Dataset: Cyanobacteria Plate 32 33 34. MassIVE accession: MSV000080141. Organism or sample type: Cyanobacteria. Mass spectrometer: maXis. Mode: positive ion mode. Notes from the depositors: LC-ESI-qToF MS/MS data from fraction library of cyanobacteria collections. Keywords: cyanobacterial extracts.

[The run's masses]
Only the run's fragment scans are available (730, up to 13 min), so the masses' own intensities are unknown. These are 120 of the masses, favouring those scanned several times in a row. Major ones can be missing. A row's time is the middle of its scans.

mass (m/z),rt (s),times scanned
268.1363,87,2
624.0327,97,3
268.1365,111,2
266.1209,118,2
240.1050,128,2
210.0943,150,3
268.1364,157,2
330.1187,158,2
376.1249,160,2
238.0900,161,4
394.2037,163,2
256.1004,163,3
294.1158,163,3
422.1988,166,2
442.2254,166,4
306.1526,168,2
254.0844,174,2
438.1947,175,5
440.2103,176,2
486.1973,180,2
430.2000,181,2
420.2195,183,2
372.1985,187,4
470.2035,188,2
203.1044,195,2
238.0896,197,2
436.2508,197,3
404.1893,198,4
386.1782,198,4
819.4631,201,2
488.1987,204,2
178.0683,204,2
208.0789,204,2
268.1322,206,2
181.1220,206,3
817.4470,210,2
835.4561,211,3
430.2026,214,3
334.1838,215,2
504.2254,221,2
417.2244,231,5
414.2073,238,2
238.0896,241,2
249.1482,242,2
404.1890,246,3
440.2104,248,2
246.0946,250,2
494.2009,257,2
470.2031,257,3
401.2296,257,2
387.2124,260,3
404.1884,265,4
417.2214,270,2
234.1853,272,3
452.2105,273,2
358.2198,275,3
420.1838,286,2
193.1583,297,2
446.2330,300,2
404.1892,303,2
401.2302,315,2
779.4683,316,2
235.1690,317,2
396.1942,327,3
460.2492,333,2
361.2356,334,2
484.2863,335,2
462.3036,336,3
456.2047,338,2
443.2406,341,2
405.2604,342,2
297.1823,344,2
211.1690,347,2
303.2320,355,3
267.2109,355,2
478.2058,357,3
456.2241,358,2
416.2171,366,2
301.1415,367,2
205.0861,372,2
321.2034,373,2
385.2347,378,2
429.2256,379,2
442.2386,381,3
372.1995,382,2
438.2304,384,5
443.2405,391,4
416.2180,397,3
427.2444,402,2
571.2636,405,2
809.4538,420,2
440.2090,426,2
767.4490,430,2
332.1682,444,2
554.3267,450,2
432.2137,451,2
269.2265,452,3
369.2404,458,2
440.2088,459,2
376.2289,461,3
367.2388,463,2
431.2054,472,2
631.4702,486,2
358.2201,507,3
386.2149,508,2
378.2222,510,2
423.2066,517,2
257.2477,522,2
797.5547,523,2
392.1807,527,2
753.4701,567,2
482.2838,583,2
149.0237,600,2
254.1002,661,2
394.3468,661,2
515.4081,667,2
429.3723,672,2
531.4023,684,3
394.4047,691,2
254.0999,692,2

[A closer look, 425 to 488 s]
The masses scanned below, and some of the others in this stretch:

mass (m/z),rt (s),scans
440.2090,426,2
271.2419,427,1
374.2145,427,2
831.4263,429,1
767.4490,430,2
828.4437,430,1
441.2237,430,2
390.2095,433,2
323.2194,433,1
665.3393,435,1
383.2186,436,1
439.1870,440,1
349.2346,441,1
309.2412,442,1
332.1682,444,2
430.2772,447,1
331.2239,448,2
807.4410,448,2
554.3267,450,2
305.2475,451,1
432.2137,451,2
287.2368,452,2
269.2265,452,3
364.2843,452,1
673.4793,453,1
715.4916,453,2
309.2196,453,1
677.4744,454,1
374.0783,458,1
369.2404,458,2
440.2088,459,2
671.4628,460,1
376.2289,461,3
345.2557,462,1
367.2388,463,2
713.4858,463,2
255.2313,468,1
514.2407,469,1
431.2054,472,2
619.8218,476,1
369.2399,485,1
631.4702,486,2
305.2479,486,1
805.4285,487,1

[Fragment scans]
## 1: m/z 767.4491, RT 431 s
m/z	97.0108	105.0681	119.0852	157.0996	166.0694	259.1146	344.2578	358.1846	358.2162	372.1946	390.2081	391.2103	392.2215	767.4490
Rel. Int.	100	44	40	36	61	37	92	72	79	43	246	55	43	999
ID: Small ions: 119.0852 C9H11+.

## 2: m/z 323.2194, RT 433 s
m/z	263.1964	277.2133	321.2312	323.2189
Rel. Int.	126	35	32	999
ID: Best ion formula, uncertain: C17H32NaO4+.
Assigned peaks:
m/z 323.2189 precursor
m/z 277.2133 C16H30NaO2+ (CH2O2 lost)
m/z 263.1964 C15H28NaO2+ (C2H4O2 lost)

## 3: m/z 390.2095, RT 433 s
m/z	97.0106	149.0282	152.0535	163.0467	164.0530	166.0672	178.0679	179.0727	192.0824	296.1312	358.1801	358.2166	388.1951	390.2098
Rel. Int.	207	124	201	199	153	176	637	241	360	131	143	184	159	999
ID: Best ion formula, uncertain: C22H32NO3S+.
Chance of each structure for C22H31NO3S [M+H]+:
10% CC(=Cc1csc(C)n1)C1CC2OC2CC=CCCCCCCCC(=O)O1
5% CC1CCC(C(=O)N(c2cc(C#CC(C)(C)C)sc2C(=O)O)C(C)C)CC1
4% CC(=Cc1csc(C)n1)C1CCC(=O)CCCCCCC=CCCOC1=O
81% something else
Assigned peaks:
m/z 390.2098 precursor
m/z 296.1312 C15H22NO3S+ (C7H10 lost)
m/z 178.0679 C10H12NS+
m/z 164.0530 C9H10NS+
m/z 149.0282 C8H7NS+•
m/z 97.0106 C5H5S+

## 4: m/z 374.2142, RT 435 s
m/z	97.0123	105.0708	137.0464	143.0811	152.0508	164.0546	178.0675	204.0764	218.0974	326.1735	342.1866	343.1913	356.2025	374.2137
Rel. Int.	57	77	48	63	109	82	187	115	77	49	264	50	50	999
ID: Precursor loses H2O to 356.2025, CH4O to 342.1866. Small ions: 143.0811 C6H11N2O2+, 105.0708 C8H9+.

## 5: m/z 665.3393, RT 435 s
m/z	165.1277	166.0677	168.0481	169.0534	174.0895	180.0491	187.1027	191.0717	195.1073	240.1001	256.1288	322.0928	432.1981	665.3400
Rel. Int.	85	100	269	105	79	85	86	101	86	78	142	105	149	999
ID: Small ions: 165.1277 C11H17O+.

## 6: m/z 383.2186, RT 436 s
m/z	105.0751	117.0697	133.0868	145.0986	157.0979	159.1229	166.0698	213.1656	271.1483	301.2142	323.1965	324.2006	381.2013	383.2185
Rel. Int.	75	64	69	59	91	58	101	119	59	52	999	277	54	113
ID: Ion C22H32NaO4+, likely [M+Na]+ of C22H32O4; structure open. Likely class: Prenol lipids.
Chance of each structure for C22H32O4 [M+Na]+:
40% C=CC1(C)CC2=CCC3C(C)(C(=O)O)CCCC3(C)C2CC1OC(C)=O
4% 12-Acetoxyabietic acid, CC(=O)OC1CC2C(=CCC3C(C)(C(=O)O)CCCC23C)C=C1C(C)C
56% something else
Assigned peaks:
m/z 383.2185 precursor
m/z 323.1965 C20H28NaO2+ (C2H4O2 lost)
m/z 117.0697 C9H9+

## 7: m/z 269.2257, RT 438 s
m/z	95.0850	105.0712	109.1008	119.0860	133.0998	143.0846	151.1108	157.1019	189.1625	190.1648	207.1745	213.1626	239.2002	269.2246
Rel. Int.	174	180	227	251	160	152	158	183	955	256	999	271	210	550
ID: Precursor loses C4H8 to 213.1626. Small ions: 157.1019 C12H13+, 119.0860 C9H11+, 109.1008 C8H13+, 95.0850 C7H11+.

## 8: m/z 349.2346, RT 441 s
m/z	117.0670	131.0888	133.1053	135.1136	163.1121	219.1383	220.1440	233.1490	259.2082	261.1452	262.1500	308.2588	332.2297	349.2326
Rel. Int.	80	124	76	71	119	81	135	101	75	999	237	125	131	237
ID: Candidate ion formulas, none certain: C16H33N2O6+ 0.18.

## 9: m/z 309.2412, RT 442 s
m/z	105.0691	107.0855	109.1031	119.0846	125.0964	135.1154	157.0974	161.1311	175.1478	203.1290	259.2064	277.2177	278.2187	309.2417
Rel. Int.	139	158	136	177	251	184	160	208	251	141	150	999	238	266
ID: Best ion formula, uncertain: C19H33O3+.
Assigned peaks:
m/z 309.2417 precursor
m/z 277.2177 C18H29O2+ (CH4O lost)
m/z 259.2064 C18H27O+
m/z 175.1478 C13H19+
m/z 125.0964 C8H13O+
m/z 119.0846 C9H11+
m/z 107.0855 C8H11+
m/z 105.0691 C8H9+

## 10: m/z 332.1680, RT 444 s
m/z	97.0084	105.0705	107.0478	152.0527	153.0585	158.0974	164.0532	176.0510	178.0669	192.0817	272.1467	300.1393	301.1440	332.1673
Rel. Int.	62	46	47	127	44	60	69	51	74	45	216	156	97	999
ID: Best ion formula, uncertain: C19H26NO2S+.

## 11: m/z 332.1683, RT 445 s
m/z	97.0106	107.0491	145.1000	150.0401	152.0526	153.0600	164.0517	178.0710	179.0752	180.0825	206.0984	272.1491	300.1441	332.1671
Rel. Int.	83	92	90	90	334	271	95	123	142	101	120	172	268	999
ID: Best ion formula, uncertain: C19H26NO2S+.
Assigned peaks:
m/z 332.1671 precursor
m/z 206.0984 C12H16NS+
m/z 179.0752 C10H13NS+•
m/z 164.0517 C9H10NS+
m/z 145.1000 C11H13+
m/z 107.0491 C7H7O+
m/z 97.0106 C5H5S+

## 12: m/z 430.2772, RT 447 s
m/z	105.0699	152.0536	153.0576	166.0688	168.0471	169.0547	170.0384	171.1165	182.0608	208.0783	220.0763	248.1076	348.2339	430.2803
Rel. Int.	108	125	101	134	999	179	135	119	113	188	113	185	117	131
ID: Small ions: 171.1165 C13H15+, 105.0699 C8H9+.

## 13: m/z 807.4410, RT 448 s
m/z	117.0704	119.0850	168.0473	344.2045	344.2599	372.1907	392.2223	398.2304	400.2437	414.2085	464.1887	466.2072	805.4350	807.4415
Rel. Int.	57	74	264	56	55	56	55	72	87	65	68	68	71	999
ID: Small ions: 119.0850 C9H11+, 117.0704 C9H9+.

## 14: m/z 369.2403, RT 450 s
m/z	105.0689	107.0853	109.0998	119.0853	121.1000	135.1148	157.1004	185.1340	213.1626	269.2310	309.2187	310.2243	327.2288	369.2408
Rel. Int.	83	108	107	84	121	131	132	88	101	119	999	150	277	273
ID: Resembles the [M+Na]+ spectrum of 6-acetyloxy-7-ethenyl-1,4a,7-trimethyl-3,4,4b,5,6,8,10,10a-octahydro-2H-phenanthrene-1-carboxylic acid (C=CC1(C)CC2=CCC3C(C)(C(=O)O)CCCC3(C)C2CC1OC(C)=O, m/z 383.2193); the precursor differs by +H2 -O. That gives C22H34O3 ([M+Na]+). The link is tentative.
Assigned peaks:
m/z 369.2408 precursor
m/z 327.2288 C20H32NaO2+ (C2H2O lost)
m/z 309.2187 C20H30NaO+ (C2H4O2 lost)
m/z 157.1004 C12H13+
m/z 119.0853 C9H11+
m/z 107.0853 C8H11+
m/z 105.0689 C8H9+

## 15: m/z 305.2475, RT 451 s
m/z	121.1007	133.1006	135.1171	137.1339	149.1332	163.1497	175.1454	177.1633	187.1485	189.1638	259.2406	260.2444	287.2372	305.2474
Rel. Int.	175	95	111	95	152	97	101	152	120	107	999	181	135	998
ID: Ion formula C20H33O2+; adduct and structure open.
Assigned peaks:
m/z 305.2474 precursor
m/z 287.2372 C20H31O+ (H2O lost)
m/z 259.2406 C19H31+ (CH2O2 lost)
m/z 189.1638 C14H21+
m/z 187.1485 C14H19+
m/z 177.1633 C13H21+
m/z 149.1332 C11H17+
m/z 135.1171 C10H15+
m/z 133.1006 C10H13+
m/z 121.1007 C9H13+

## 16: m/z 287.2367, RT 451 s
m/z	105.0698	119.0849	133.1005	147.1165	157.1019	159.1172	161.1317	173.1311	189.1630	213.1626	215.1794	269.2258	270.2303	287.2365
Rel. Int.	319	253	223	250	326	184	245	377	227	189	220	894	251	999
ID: Ion formula C20H31O+; adduct and structure open.
Assigned peaks:
m/z 287.2365 precursor
m/z 269.2258 C20H29+ (H2O lost)
m/z 215.1794 C16H23+ (C4H8O lost)
m/z 213.1626 C16H21+ (C4H10O lost)
m/z 189.1630 C14H21+ (C6H10O lost)
m/z 161.1317 C12H17+
m/z 159.1172 C12H15+
m/z 157.1019 C12H13+
m/z 147.1165 C11H15+
m/z 133.1005 C10H13+
m/z 119.0849 C9H11+
m/z 105.0698 C8H9+

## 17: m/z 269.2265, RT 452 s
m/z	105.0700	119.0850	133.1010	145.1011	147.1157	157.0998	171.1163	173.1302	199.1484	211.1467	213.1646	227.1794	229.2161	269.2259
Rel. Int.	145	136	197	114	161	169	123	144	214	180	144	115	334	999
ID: Ion formula C20H29+; adduct and structure open.
Assigned peaks:
m/z 269.2259 precursor
m/z 227.1794 C17H23+ (C3H6 lost)
m/z 213.1646 C16H21+ (C4H8 lost)
m/z 211.1467 C16H19+ (C4H10 lost)
m/z 199.1484 C15H19+ (C5H10 lost)
m/z 171.1163 C13H15+ (C7H14 lost)
m/z 147.1157 C11H15+
m/z 145.1011 C11H13+
m/z 133.1010 C10H13+
m/z 119.0850 C9H11+
m/z 105.0700 C8H9+

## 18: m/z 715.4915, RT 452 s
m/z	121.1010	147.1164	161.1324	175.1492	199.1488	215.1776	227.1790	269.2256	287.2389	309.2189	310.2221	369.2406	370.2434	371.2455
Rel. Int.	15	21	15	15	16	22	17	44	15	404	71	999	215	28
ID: Best ion formula, uncertain: C44H68NaO6+. Likely class: Prenol lipids.
Assigned peaks:
m/z 309.2189 C20H30NaO+

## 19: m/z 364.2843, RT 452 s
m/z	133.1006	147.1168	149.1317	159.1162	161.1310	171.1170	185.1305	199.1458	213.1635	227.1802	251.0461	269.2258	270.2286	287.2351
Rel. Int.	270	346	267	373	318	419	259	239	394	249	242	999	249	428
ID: Ion formula C22H38NO3+; adduct and structure open.
Assigned peaks:
m/z 287.2351 C20H31O+ (C2H7NO2 lost)
m/z 269.2258 C20H29+
m/z 171.1170 C13H15+
m/z 159.1162 C12H15+
m/z 149.1317 C11H17+
m/z 147.1168 C11H15+
m/z 133.1006 C10H13+

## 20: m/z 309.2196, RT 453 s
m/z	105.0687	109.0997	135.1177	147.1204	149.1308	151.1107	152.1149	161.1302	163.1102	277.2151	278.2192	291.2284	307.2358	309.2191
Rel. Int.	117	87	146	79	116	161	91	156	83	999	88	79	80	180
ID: Ion formula C20H30NaO+; adduct and structure open. This ion alone may not settle the call. Some main peaks are unassigned, so the spectrum may be mixed.

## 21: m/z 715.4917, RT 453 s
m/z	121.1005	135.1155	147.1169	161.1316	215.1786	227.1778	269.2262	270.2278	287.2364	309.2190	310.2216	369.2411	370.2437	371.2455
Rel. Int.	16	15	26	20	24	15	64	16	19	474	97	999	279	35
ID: Best ion formula, uncertain: C44H68NaO6+. Likely class: Prenol lipids.
Assigned peaks:
m/z 269.2262 C20H29+

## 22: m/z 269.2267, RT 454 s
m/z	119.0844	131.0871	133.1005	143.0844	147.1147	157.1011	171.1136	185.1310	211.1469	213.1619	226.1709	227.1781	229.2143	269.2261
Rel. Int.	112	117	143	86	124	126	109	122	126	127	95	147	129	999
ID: Ion formula C20H29+; adduct and structure open.
Assigned peaks:
m/z 269.2261 precursor
m/z 227.1781 C17H23+ (C3H6 lost)
m/z 226.1709 C17H22+•
m/z 211.1469 C16H19+ (C4H10 lost)
m/z 157.1011 C12H13+
m/z 143.0844 C11H11+
m/z 133.1005 C10H13+
m/z 119.0844 C9H11+

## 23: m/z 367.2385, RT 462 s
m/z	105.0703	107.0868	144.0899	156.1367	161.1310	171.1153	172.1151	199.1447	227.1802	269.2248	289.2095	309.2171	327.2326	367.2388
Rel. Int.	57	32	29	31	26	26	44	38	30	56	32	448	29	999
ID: Small ions: 105.0703 C8H9+.

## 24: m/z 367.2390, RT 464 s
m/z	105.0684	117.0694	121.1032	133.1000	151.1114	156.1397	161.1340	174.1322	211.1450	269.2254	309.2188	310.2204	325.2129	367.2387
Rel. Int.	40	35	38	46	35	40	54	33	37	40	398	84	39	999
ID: Small ions: 117.0694 C9H9+.

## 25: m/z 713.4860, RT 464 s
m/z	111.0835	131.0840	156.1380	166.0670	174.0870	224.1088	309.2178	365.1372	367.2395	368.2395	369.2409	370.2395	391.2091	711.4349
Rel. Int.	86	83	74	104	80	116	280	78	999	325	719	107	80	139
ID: No annotation.

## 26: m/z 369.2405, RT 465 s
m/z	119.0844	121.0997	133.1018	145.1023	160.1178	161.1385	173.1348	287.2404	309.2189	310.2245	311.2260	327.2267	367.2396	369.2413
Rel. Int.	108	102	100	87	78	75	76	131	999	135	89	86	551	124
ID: Ion C22H34NaO3+, likely [M+Na]+ of C22H34O3; structure open.
Assigned peaks:
m/z 309.2189 C20H30NaO+ (C2H4O2 lost)
m/z 133.1018 C10H13+
m/z 119.0844 C9H11+

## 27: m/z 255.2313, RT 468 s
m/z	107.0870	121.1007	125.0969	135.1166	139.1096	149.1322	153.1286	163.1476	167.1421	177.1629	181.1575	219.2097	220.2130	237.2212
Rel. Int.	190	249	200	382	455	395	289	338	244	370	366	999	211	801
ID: Ion formula C16H31O2+; adduct and structure open.
Assigned peaks:
m/z 237.2212 C16H29O+ (H2O lost)
m/z 219.2097 C16H27+ (2 H2O lost)
m/z 181.1575 C12H21O+ (C4H10O lost)
m/z 177.1629 C13H21+
m/z 167.1421 C11H19O+ (C5H12O lost)
m/z 135.1166 C10H15+
m/z 125.0969 C8H13O+
m/z 121.1007 C9H13+

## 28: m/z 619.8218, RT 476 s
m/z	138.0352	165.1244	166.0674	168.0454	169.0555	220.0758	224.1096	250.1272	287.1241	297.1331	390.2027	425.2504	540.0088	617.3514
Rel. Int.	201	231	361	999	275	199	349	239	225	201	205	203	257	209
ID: Unassigned.

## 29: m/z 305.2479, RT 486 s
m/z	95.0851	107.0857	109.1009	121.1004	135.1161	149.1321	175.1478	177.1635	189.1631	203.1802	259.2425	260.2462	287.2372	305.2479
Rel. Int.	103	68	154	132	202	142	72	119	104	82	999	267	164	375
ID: Ion C20H33O2+, likely [M+H]+ of C20H32O2; structure open.
Chance of each structure for C20H32O2 [M+H]+:
15% 8-Abietenic acid, CC(C)C1CCC2=C(CCC3C(C)(C(=O)O)CCCC23C)C1
10% Copalic acid, C=C1CCC2C(C)(C)CCCC2(C)C1CCC(C)=CC(=O)O
4% Dihydroisopimaric acid, CCC1(C)CCC2C(=CCC3C(C)(C(=O)O)CCCC23C)C1
71% something else
Assigned peaks:
m/z 305.2479 precursor
m/z 287.2372 C20H31O+ (H2O lost)
m/z 259.2425 C19H31+ (CH2O2 lost)
m/z 203.1802 C15H23+
m/z 189.1631 C14H21+
m/z 177.1635 C13H21+
m/z 175.1478 C13H19+
m/z 149.1321 C11H17+
m/z 135.1161 C10H15+
m/z 121.1004 C9H13+
m/z 109.1009 C8H13+
m/z 107.0857 C8H11+
m/z 95.0851 C7H11+

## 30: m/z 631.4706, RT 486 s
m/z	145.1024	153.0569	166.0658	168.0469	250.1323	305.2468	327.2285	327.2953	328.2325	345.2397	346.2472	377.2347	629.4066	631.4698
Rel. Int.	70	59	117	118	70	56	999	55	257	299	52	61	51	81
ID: Elutes with scan 29, and the two masses fit one molecule, C20H32O2, as [M+H]+ there and [2M+Na]+ here. That would make the ion C40H64NaO4+.
Assigned peaks:
m/z 631.4698 precursor
m/z 345.2397 C20H34NaO3+
m/z 327.2285 C20H32NaO2+

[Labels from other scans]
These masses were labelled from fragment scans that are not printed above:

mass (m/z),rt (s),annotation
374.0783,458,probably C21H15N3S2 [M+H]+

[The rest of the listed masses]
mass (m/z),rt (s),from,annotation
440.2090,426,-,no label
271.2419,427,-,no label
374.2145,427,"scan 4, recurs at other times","no label (perhaps background, or a peak's tail)"
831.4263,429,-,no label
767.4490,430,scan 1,no label
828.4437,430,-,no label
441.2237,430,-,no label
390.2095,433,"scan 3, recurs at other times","tentatively C22H32NO3S+ (perhaps background, or a peak's tail)"
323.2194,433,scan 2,tentatively C17H32NaO4+
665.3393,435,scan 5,no label
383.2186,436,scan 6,probably C22H32O4 [M+Na]+
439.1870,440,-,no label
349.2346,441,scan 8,no label
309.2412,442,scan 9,tentatively C19H33O3+
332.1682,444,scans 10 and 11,tentatively C19H26NO2S+
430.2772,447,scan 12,no label
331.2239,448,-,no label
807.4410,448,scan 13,no label
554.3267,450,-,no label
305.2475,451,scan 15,C20H33O2+
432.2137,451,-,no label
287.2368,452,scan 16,C20H31O+
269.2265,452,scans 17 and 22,C20H29+
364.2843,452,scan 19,C22H38NO3+
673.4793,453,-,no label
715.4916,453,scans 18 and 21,tentatively C44H68NaO6+
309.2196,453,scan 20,probably C20H30NaO+ (the spectrum may be mixed)
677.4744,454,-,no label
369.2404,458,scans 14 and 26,probably C22H34O3 [M+Na]+
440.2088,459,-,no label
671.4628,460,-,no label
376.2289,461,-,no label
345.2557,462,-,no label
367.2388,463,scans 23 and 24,no label
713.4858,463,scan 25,no label
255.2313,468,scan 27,C16H31O2+
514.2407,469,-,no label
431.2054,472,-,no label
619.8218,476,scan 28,no label
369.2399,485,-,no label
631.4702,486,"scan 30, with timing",probably [2M+Na]+ of the molecule that gives 305.2479 (C20H32O2)
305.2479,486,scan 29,probably C20H32O2 [M+H]+
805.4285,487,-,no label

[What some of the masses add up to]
- At 486 s, 2 masses probably come from one molecule, C20H32O2: 305.2479 [M+H]+ and 631.4702 [2M+Na]+.